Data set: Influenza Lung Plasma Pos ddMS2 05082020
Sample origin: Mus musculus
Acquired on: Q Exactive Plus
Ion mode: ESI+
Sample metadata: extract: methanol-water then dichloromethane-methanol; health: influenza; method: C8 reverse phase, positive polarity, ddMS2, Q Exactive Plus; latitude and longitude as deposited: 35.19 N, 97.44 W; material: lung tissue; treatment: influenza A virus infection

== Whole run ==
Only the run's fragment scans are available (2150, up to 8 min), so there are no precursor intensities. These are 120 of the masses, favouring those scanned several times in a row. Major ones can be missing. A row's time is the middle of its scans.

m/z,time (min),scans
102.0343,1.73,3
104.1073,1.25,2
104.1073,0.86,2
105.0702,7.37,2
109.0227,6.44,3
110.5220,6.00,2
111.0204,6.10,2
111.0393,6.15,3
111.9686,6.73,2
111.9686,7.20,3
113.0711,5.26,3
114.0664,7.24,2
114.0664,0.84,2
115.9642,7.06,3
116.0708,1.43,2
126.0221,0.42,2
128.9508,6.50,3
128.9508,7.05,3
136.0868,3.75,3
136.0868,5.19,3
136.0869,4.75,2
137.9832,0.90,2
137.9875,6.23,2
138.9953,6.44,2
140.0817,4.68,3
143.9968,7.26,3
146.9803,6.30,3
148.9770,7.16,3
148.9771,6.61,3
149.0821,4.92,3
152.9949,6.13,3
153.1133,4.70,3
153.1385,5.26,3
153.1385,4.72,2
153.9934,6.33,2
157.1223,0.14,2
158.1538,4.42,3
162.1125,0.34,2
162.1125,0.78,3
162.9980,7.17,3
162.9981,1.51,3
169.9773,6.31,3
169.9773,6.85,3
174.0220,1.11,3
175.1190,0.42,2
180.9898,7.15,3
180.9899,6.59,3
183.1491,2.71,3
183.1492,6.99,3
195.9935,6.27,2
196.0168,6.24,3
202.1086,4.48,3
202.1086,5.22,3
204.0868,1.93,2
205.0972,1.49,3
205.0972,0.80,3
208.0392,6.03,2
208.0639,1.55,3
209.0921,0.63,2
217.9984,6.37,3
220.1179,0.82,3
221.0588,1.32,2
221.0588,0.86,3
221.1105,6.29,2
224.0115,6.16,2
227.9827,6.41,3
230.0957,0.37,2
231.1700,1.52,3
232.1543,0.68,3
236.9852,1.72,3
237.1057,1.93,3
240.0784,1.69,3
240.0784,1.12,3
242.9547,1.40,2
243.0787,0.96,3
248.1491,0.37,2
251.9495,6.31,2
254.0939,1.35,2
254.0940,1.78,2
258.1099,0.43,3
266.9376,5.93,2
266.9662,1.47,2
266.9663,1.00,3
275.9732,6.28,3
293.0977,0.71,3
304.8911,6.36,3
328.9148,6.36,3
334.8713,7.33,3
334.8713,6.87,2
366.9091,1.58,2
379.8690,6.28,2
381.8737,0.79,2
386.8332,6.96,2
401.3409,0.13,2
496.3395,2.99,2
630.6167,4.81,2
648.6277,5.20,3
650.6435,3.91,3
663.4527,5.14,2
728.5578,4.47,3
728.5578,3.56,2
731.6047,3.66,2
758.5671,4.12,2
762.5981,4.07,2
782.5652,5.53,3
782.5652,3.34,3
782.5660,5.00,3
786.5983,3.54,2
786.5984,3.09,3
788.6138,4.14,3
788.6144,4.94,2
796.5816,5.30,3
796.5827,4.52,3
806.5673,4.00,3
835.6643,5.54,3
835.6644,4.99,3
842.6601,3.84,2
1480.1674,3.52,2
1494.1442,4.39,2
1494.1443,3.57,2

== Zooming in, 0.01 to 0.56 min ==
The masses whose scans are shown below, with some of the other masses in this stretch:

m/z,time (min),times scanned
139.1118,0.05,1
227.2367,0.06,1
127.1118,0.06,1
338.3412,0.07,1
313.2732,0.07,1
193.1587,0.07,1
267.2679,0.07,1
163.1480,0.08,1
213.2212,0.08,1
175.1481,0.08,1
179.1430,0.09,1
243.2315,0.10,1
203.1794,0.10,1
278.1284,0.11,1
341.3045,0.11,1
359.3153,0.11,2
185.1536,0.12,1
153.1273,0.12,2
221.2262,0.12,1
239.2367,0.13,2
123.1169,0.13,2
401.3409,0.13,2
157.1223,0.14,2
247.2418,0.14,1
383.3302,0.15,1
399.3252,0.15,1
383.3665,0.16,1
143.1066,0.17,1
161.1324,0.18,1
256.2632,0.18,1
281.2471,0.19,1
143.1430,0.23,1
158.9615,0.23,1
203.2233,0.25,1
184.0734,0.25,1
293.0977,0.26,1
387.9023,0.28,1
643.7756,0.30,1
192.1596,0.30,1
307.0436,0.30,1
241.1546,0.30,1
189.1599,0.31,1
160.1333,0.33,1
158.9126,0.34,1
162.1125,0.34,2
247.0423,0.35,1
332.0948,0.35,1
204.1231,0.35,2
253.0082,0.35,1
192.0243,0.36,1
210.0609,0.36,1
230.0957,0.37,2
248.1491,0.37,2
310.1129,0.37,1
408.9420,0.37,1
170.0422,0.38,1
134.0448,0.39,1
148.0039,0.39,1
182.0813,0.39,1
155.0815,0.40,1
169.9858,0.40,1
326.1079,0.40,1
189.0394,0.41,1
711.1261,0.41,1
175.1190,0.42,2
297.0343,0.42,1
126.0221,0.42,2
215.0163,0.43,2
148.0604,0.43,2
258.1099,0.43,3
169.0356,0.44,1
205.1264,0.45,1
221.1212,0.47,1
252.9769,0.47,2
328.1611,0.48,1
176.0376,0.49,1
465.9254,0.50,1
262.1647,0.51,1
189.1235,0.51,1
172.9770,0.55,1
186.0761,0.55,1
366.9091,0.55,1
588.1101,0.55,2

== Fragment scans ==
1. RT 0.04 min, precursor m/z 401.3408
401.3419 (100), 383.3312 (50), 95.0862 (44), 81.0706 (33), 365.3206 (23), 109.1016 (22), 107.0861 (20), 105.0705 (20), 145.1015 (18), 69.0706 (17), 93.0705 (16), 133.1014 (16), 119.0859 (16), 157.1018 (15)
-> [M+H]+ of C27H44O2; probably 7-Oxocholesterol, CC(C)CCCC(C)C1CCC2C3C(=O)C=C4CC(O)CCC4(C)C3CCC12C or a near isomer. Class: Steroids and steroid derivatives.
Chance of each structure for C27H44O2 [M+H]+:
7-Oxocholesterol, CC(C)CCCC(C)C1CCC2C3C(=O)C=C4CC(O)CCC4(C)C3CCC12C 32%
CC(C)CCCC(C)C1CCC2C3C(=O)C4OC45CCCCC5(C)C3CCC12C 6%
7-Dehydrocholesterol 5,6-oxide, CC(C)CCCC(C)C1CCC2C3=CC4OC45CC(O)CCC5(C)C3CCC21C 4%
something else 58%
Peaks:
69.0706 C5H9+
81.0706 C6H9+
93.0705 C7H9+
95.0862 C7H11+
105.0705 C8H9+
107.0861 C8H11+
109.1016 C8H13+
119.0859 C9H11+
133.1014 C10H13+
145.1015 C11H13+
157.1018 C12H13+
365.3206 C27H41+
383.3312 C27H43O+
401.3419 precursor

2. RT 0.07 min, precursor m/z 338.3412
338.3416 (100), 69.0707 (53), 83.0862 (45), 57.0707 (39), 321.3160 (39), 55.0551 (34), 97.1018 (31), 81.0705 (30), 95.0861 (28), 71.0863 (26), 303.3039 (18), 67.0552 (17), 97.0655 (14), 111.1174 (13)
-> Ion C22H44NO+, likely [M+H]+ of C22H43NO; structure open. Class: Fatty Acyls.
Peaks:
55.0551 C4H7+
57.0707 C4H9+
67.0552 C5H7+
69.0707 C5H9+
71.0863 C5H11+
81.0705 C6H9+
83.0862 C6H11+
95.0861 C7H11+
97.0655 C6H9O+
97.1018 C7H13+
111.1174 C8H15+
321.3160 C22H41O+
338.3416 precursor

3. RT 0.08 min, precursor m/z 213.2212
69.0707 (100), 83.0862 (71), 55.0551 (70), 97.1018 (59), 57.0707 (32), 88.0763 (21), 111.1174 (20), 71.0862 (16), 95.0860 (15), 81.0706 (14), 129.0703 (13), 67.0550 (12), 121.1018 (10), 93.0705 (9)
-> Ion C14H29O+, likely [M+H]+ of C14H28O; structure open. Class: Fatty Acyls.
Peaks:
55.0551 C4H7+
57.0707 C4H9+
67.0550 C5H7+
69.0707 C5H9+
71.0862 C5H11+
81.0706 C6H9+
83.0862 C6H11+
95.0860 C7H11+
97.1018 C7H13+
111.1174 C8H15+

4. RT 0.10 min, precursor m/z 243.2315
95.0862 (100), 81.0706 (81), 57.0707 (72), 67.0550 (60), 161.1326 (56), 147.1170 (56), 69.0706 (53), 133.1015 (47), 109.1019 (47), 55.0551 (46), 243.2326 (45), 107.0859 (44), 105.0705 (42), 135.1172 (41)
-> [M+H]+ of C15H30O2; a weak lead is Pentadecanoic acid, CCCCCCCCCCCCCCC(=O)O or something close to it.
Chance of each structure for C15H30O2 [M+H]+:
Pentadecanoic acid, CCCCCCCCCCCCCCC(=O)O 17%
something else 83%
Peaks:
55.0551 C4H7+
57.0707 C4H9+
67.0550 C5H7+
69.0706 C5H9+
81.0706 C6H9+
95.0862 C7H11+
107.0859 C8H11+
109.1019 C8H13+
243.2326 precursor

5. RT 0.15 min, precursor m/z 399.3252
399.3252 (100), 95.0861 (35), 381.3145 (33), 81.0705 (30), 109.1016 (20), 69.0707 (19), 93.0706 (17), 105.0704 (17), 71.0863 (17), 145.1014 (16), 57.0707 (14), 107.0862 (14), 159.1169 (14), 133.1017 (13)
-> By mass alone: 159.1169 C12H15+, 145.1014 C11H13+, 133.1017 C10H13+, 109.1016 C8H13+, 107.0862 C8H11+, 105.0704 C8H9+, 95.0861 C7H11+, 93.0706 C7H9+, 81.0705 C6H9+, 71.0863 C5H11+, 69.0707 C5H9+, 57.0707 C4H9+. No confident formula. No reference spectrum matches.

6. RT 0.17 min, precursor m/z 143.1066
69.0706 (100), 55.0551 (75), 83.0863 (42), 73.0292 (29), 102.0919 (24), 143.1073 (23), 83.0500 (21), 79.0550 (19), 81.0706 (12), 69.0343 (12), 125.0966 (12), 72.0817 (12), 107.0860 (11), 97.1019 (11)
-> Ion C8H15O2+, likely [M+H]+ of C8H14O2; structure open. Class: Lactones.
Chance of each structure for C8H14O2 [M+H]+:
gamma-Octanolactone, CCCCC1CCC(=O)O1 21%
CCCC1CCCC(=O)O1 15%
5-butan-2-yloxolan-2-one, CCC(C)C1CCC(=O)O1 3%
something else 61%
Peaks:
55.0551 C4H7+
69.0343 C4H5O+
69.0706 C5H9+
73.0292 C3H5O2+
79.0550 C6H7+
81.0706 C6H9+
83.0500 C5H7O+
83.0863 C6H11+
97.1019 C7H13+
107.0860 C8H11+
125.0966 C8H13O+
143.1073 precursor

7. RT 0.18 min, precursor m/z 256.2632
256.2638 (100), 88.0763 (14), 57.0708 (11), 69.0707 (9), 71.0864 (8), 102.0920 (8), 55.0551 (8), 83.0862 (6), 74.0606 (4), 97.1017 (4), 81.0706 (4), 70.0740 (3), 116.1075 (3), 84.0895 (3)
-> [M+H]+ of C16H33NO; a weak lead is Palmitamide, CCCCCCCCCCCCCCCC(N)=O or something close to it.
Peaks:
55.0551 C4H7+
57.0708 C4H9+
69.0707 C5H9+
71.0864 C5H11+
74.0606 C3H8NO+
81.0706 C6H9+
83.0862 C6H11+
88.0763 C4H10NO+
97.1017 C7H13+
102.0920 C5H12NO+
116.1075 C6H14NO+
256.2638 precursor

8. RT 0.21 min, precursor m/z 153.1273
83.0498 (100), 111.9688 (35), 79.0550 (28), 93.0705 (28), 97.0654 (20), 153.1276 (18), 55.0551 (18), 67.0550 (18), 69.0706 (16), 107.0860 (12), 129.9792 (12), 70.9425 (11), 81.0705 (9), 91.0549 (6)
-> [M+H]+ of C10H16O; a weak lead is 2,4-Decadienal, CCCCCC=CC=CC=O or something close to it.
Peaks:
55.0551 C4H7+
67.0550 C5H7+
69.0706 C5H9+
79.0550 C6H7+
81.0705 C6H9+
83.0498 C5H7O+
91.0549 C7H7+
93.0705 C7H9+
97.0654 C6H9O+
107.0860 C8H11+
153.1276 precursor

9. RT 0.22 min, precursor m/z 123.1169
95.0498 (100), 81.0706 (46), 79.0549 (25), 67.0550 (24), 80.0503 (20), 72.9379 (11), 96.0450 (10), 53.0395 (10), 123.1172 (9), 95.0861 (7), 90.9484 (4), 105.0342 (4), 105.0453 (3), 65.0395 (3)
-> Ion formula probably C9H15+.

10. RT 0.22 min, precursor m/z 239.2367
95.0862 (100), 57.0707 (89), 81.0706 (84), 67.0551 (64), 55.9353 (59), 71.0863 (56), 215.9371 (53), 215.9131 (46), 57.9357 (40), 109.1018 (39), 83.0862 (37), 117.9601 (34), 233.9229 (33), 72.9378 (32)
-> Composition C16H31O+; not identified further. Some main peaks are unassigned, so the spectrum may be mixed.

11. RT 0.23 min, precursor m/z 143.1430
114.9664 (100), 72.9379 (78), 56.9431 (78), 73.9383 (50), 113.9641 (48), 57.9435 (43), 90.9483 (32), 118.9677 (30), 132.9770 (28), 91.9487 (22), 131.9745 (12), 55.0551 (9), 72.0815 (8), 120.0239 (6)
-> Reads as inorganic or metal-containing ion.

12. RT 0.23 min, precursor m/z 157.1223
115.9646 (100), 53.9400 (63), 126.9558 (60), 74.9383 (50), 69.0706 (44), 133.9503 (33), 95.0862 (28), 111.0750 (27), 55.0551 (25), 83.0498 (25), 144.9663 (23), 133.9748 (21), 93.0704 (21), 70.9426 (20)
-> Ion formula probably C9H17O2+. Some main peaks are unassigned, so the spectrum may be mixed.

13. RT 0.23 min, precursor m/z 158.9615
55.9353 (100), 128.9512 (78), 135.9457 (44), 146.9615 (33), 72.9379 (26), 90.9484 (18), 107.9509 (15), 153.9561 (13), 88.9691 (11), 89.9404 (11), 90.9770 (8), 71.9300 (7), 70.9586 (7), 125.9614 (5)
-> Reads as salt cluster ion.

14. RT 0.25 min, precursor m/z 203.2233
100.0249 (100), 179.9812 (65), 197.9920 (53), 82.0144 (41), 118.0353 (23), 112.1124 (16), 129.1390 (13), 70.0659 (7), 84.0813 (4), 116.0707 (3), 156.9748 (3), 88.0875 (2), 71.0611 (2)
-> Composition C10H27N4+; not identified further. Some main peaks are unassigned, so the spectrum may be mixed.

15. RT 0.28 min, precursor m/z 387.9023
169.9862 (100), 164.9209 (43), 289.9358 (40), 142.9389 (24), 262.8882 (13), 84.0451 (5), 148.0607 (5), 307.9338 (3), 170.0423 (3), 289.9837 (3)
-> Reads as inorganic or metal-containing ion.

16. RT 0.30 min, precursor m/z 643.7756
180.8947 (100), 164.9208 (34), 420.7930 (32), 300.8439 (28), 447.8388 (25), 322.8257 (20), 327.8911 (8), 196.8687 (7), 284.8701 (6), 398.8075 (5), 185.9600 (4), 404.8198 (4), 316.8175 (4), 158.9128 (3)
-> Reads as inorganic or metal-containing ion.

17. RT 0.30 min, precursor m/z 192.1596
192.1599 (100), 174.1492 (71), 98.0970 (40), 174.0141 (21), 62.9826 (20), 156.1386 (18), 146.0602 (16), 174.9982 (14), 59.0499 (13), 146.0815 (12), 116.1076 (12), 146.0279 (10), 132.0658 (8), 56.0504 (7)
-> [M+H]+ of C9H21NO3; best candidate, uncertain: Triisopropanolamine, CC(O)CN(CC(C)O)CC(C)O.
Chance of each structure for C9H21NO3 [M+H]+:
Triisopropanolamine, CC(O)CN(CC(C)O)CC(C)O 58%
1-[2-hydroxypropyl(3-hydroxypropyl)amino]propan-2-ol, CC(O)CN(CCCO)CC(C)O 4%
something else 38%
Peaks:
56.0504 C3H6N+
59.0499 C3H7O+
98.0970 C6H12N+
116.1076 C6H14NO+
156.1386 C9H18NO+
174.1492 C9H20NO2+
192.1599 precursor

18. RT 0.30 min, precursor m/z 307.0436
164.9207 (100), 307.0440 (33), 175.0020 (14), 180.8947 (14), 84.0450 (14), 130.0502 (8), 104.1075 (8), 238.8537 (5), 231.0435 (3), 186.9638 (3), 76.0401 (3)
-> Losses from the precursor: C5H8O4 to 175.0020. By mass alone: 130.0502 C5H8NO3+, 104.1075 C5H14NO+, 84.0450 C4H6NO+. No confident formula. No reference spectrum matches.

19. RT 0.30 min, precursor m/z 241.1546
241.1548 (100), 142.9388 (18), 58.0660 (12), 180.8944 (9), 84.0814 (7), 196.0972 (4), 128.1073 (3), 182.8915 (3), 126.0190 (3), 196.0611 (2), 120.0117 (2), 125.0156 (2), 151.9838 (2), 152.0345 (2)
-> Ion formula probably C12H21N2O3+.

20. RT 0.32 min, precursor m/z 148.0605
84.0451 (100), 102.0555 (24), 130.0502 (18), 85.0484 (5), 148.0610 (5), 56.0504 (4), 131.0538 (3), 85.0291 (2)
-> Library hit: glutamic acid; C5H9NO4; [M+H]+; NC(CCC(=O)O)C(=O)O. Compound class: Organic acids and derivatives / Carboxylic acids and derivatives.
Peaks:
56.0504 C3H6N+
84.0451 C4H6NO+
85.0291 C4H5O2+
102.0555 C4H8NO2+
130.0502 C5H8NO3+
148.0610 precursor

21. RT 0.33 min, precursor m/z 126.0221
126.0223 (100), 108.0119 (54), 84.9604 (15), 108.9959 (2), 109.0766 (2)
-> [M+H]+ of C2H7NO3S: Taurine, NCCS(=O)(=O)O. Class: Organic sulfonic acids and derivatives.
Chance of each structure for C2H7NO3S [M+H]+:
Taurine, NCCS(=O)(=O)O 96%
something else 4%
Peaks:
108.0119 C2H6NO2S+
126.0223 precursor

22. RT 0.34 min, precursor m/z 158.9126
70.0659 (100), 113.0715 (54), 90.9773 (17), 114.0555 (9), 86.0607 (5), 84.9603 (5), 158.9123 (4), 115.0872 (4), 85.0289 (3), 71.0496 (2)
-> No confident formula. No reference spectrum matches.

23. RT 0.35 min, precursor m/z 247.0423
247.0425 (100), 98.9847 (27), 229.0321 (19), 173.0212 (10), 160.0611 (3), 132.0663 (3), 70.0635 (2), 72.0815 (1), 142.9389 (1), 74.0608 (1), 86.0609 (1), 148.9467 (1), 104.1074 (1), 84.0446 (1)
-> Ion C7H12NaO8+, likely [M+Na]+ of C7H12O8; structure open. A better scan would help confirm this.
Chance of each structure for C7H12O8 [M+Na]+:
2,3,5-trihydroxy-4-methoxyhexanedioic acid, COC(C(O)C(=O)O)C(O)C(O)C(=O)O 5%
2,3,4-trihydroxy-5-methoxyhexanedioic acid, COC(C(=O)O)C(O)C(O)C(O)C(=O)O (in silico) 3%
3,4,5,6-tetrahydroxy-3-methoxyoxane-2-carboxylic acid, COC1(O)C(C(=O)O)OC(O)C(O)C1O 3%
something else 89%
Peaks:
229.0321 C7H10NaO7+
247.0425 precursor

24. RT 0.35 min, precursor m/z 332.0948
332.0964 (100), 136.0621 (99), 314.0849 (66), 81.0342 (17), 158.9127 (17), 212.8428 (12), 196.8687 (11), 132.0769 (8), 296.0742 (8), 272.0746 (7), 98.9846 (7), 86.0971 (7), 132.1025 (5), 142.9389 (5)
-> Composition C11H19NNaO9+; not identified further.

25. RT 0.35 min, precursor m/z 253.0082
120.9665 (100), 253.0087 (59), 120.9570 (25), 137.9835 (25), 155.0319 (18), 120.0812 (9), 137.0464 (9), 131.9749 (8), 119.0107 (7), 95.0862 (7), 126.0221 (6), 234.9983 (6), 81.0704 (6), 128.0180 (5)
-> Ion C5H11NaO8P+, likely [M+Na]+ of C5H11O8P; structure open. Some main peaks are unassigned, so the spectrum may be mixed.

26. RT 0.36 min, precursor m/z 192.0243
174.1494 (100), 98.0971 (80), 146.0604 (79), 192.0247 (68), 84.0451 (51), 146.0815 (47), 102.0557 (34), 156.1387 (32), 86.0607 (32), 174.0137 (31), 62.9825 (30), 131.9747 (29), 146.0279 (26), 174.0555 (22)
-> Appears at about the same time as scan 20, and together they fit one molecule, C5H9NO4, as [M+H]+ there and [M+2Na-H]+ here. Going by this scan only: Losses from the precursor: H2O to 174.0137, C5H7NO3 to 62.9825. No confident formula. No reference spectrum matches.

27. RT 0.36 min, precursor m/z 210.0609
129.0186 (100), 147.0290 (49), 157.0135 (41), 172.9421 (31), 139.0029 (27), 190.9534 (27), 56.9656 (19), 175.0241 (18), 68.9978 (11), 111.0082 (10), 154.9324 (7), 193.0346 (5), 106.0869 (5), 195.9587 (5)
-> [M+NH4]+ of C6H8O7, probably Citric acid, O=C(O)CC(O)(CC(=O)O)C(=O)O. Class: Carboxylic acids and derivatives.
Chance of each structure for C6H8O7 [M+NH4]+:
Citric acid, O=C(O)CC(O)(CC(=O)O)C(=O)O 88%
something else 12%
Peaks:
68.9978 C3HO2+
111.0082 C5H3O3+
129.0186 C5H5O4+
147.0290 C5H7O5+
157.0135 C6H5O5+
175.0241 C6H7O6+
193.0346 C6H9O7+

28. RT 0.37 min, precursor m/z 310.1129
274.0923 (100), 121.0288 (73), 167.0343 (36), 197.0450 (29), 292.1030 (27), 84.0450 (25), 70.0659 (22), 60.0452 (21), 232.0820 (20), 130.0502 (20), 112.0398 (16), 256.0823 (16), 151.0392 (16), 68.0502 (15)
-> Level 2: N-acetylneuraminate | C11H19NO9 | [M+H]+ | CC(=O)NC1C(O)CC(O)(C(=O)O)OC1C(O)C(O)CO Could also be Aceneuramic acid (CC(=O)NC(C(O)CC(=O)C(=O)O)C(O)C(O)C(O)CO).
Peaks:
60.0452 C2H6NO+
68.0502 C4H6N+
84.0450 C4H6NO+
112.0398 C5H6NO2+
121.0288 C7H5O2+
130.0502 C5H8NO3+
151.0392 C8H7O3+
167.0343 C8H7O4+
197.0450 C9H9O5+
232.0820 C9H14NO6+
256.0823 C11H14NO6+
274.0923 C11H16NO7+
292.1030 C11H18NO8+

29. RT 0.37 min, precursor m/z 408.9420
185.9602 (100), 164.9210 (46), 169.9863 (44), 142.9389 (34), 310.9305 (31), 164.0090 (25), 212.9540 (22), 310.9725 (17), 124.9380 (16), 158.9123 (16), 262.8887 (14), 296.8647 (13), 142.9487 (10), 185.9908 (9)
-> Reads as inorganic or metal-containing ion.

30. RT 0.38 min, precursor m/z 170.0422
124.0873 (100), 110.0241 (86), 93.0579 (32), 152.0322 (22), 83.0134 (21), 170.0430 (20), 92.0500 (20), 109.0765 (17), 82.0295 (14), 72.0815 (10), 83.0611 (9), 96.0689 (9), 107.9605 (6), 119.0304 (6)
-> Elutes with scan 20, and the two masses fit one molecule, C5H9NO4, as [M+H]+ there and [M+Na]+ here. So this ion is probably C5H9NNaO4+.

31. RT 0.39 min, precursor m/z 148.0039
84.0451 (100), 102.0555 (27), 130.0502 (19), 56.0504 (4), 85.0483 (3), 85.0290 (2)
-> Appears at about the same time as scan 21, and together they fit one molecule, C2H7NO3S, as [M+H]+ there and [M+Na]+ here. That would make the ion C2H7NNaO3S+.

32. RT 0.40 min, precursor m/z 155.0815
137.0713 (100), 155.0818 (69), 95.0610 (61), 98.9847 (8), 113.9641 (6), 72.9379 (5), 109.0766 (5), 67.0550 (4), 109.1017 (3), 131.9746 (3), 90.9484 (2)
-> Ion C7H11N2O2+, likely [M+H]+ of C7H10N2O2; structure open.
Peaks:
95.0610 C5H7N2+
109.0766 C6H9N2+
137.0713 C7H9N2O+
155.0818 precursor

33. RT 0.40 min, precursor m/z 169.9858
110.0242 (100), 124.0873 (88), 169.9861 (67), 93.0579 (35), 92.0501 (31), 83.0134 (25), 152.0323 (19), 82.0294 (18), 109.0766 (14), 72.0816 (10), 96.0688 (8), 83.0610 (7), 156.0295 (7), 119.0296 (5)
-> Appears at about the same time as scan 21, and together they fit one molecule, C2H7NO3S, as [M+H]+ there and [M+2Na-H]+ here. Without that clue: No confident formula. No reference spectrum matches.

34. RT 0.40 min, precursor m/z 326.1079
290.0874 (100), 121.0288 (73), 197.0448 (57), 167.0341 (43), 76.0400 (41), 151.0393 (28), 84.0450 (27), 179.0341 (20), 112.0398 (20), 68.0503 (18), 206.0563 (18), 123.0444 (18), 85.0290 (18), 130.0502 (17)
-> N-Glycolylneuraminic acid, C11H19NO10, [M+H]+, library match (level 2). SMILES O=C(CO)NC1C(O)CC(O)(C(=O)O)OC1C(O)C(O)CO.
Peaks:
68.0503 C4H6N+
76.0400 C2H6NO2+
84.0450 C4H6NO+
112.0398 C5H6NO2+
121.0288 C7H5O2+
123.0444 C7H7O2+
151.0393 C8H7O3+
167.0341 C8H7O4+
179.0341 C9H7O4+
197.0448 C9H9O5+
290.0874 C11H16NO8+

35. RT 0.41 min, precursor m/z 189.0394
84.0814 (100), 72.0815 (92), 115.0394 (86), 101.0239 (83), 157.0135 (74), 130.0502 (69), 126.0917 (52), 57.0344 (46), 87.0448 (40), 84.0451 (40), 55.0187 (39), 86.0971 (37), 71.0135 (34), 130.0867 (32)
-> Losses from the precursor: CH4O to 157.0135, C2H2O3 to 115.0394. By mass alone: 115.0394 C5H7O3+, 101.0239 C4H5O3+, 87.0448 C4H7O2+, 84.0451 C4H6NO+, 71.0135 C3H3O2+, 57.0344 C3H5O+, 55.0187 C3H3O+. Commonly read as 84.0451 (glutamate or glutamine fragment), though other structures fit. No confident formula. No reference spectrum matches.

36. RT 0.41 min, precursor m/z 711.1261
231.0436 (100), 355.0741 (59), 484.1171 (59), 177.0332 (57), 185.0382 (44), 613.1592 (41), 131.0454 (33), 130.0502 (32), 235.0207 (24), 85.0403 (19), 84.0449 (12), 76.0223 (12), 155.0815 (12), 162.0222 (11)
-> By mass alone: 130.0502 C5H8NO3+, 85.0403 C3H5N2O+, 84.0449 C4H6NO+. No confident formula. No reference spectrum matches.

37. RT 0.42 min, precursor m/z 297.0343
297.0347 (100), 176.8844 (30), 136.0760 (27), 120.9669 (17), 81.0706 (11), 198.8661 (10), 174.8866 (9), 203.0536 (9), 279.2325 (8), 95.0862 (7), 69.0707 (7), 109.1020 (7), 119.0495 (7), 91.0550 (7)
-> By mass alone: 95.0862 C7H11+, 91.0550 C7H7+, 81.0706 C6H9+, 69.0707 C5H9+. Commonly read as 91.0550 (benzyl or tropylium), though other structures fit. No confident formula. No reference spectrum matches.

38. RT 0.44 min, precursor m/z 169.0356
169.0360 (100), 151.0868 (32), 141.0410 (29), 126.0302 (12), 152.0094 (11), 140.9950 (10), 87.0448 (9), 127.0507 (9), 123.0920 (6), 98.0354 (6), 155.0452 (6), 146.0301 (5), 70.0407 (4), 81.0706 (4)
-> Composition C5H5N4O3+; not identified further.

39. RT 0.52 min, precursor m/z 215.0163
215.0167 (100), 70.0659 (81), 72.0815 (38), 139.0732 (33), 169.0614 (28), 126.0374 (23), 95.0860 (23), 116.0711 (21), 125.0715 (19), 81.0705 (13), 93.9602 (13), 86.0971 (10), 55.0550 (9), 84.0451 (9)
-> Elutes with scan 27, and together they fit one molecule, C6H8O7, as [M+NH4]+ there and [M+Na]+ here. Without that clue: No confident formula. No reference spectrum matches.

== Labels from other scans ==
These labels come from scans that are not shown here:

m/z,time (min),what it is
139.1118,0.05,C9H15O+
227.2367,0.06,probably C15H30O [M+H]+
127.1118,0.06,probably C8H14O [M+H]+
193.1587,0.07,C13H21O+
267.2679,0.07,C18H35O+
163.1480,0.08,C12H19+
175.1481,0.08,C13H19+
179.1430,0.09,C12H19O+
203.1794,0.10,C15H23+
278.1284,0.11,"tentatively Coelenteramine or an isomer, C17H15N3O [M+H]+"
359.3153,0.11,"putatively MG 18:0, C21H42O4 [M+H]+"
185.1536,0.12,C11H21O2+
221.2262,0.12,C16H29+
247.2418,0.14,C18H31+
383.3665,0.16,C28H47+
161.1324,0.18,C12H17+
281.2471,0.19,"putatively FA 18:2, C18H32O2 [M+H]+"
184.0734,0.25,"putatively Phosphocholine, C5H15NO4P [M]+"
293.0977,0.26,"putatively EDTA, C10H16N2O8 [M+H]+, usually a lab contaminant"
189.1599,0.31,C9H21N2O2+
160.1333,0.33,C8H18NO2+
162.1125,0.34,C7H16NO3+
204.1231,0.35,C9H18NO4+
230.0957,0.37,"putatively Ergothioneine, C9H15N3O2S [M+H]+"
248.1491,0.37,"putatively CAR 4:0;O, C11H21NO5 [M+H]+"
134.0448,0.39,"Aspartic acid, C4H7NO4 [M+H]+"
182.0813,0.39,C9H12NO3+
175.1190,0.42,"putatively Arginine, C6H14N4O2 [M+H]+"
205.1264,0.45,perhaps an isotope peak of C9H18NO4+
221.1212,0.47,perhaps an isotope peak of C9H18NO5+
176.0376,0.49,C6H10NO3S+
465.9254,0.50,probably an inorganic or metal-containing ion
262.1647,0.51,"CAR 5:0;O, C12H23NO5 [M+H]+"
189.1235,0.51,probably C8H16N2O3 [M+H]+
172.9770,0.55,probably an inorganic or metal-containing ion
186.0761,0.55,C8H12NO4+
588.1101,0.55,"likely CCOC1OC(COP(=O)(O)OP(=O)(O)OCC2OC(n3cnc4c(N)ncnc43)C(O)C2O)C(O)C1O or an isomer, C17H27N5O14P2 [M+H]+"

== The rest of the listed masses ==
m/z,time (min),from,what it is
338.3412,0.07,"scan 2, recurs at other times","probably C22H43NO [M+H]+ (perhaps background, or a peak's tail)"
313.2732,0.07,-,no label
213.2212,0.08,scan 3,probably C14H28O [M+H]+
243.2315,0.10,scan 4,"tentatively Pentadecanoic acid or an isomer, C15H30O2 [M+H]+"
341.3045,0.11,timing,probably [M+H-H2O]+ of the molecule that gives 359.3153 (putatively MG 18:0)
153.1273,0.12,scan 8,"tentatively 2,4-Decadienal or an isomer, C10H16O [M+H]+"
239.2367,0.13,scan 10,probably C16H31O+ (the spectrum may be mixed)
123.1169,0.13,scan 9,tentatively C9H15+
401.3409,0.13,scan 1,"likely 7-Oxocholesterol or an isomer, C27H44O2 [M+H]+"
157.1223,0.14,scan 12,tentatively C9H17O2+ (the spectrum may be mixed)
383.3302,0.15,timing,probably [M+H-H2O]+ of the molecule that gives 401.3409 (likely 7-Oxocholesterol or an isomer)
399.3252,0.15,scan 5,no label
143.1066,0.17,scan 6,probably C8H14O2 [M+H]+
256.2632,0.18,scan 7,"tentatively Palmitamide or an isomer, C16H33NO [M+H]+, usually a lab contaminant"
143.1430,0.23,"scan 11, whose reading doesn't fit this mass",no label
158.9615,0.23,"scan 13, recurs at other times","probably a salt cluster ion (perhaps background, or a peak's tail)"
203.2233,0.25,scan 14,probably C10H27N4+ (the spectrum may be mixed)
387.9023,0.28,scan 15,probably an inorganic or metal-containing ion
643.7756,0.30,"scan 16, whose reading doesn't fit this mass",no label
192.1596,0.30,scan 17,"tentatively Triisopropanolamine, C9H21NO3 [M+H]+, usually a lab contaminant"
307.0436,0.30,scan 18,no label
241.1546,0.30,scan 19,tentatively C12H21N2O3+
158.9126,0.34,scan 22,no label
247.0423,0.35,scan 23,probably C7H12O8 [M+Na]+
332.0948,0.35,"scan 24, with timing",probably [M+Na]+ of the molecule that gives 310.1129 (putatively N-acetylneuraminate or an isomer)
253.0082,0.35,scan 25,probably C5H11O8P [M+Na]+ (the spectrum may be mixed)
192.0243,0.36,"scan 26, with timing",probably [M+2Na-H]+ of the molecule that gives 148.0604 (putatively glutamic acid)
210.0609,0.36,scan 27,"likely Citric acid, C6H8O7 [M+NH4]+"
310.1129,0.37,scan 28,"putatively N-acetylneuraminate or an isomer, C11H19NO9 [M+H]+"
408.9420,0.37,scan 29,probably an inorganic or metal-containing ion
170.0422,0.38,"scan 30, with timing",probably [M+Na]+ of the molecule that gives 148.0604 (putatively glutamic acid)
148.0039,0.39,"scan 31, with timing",probably [M+Na]+ of the molecule that gives 126.0221 (Taurine)
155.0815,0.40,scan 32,probably C7H10N2O2 [M+H]+
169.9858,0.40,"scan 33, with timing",probably [M+2Na-H]+ of the molecule that gives 126.0221 (Taurine)
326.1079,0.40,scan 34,"putatively N-Glycolylneuraminic acid, C11H19NO10 [M+H]+"
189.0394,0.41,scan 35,no label
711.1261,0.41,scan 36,no label
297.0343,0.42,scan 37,no label
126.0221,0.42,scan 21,"Taurine, C2H7NO3S [M+H]+"
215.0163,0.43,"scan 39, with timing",probably [M+Na]+ of the molecule that gives 210.0609 (likely Citric acid)
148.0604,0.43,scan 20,"putatively glutamic acid, C5H9NO4 [M+H]+"
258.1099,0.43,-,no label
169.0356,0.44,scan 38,probably C5H5N4O3+
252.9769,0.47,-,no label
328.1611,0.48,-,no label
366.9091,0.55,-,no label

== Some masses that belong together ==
- At 0.11 min, 2 masses probably come from one molecule, putatively MG 18:0 (C21H42O4): 359.3153 [M+H]+ and 341.3045 [M+H-H2O]+.
- At 0.13 min, 2 masses probably come from one molecule, likely 7-Oxocholesterol or an isomer (C27H44O2): 401.3409 [M+H]+ and 383.3302 [M+H-H2O]+.
- At 0.36 min, 2 masses probably come from one molecule, likely Citric acid (C6H8O7): 210.0609 [M+NH4]+ and 215.0163 [M+Na]+.
- At 0.37 min, 2 masses probably come from one molecule, putatively N-acetylneuraminate or an isomer (C11H19NO9): 310.1129 [M+H]+ and 332.0948 [M+Na]+.
- At 0.42 min, 3 masses probably come from one molecule, Taurine (C2H7NO3S): 126.0221 [M+H]+, 148.0039 [M+Na]+ and 169.9858 [M+2Na-H]+.
- At 0.43 min, 3 masses probably come from one molecule, putatively glutamic acid (C5H9NO4): 148.0604 [M+H]+, 170.0422 [M+Na]+ and 192.0243 [M+2Na-H]+.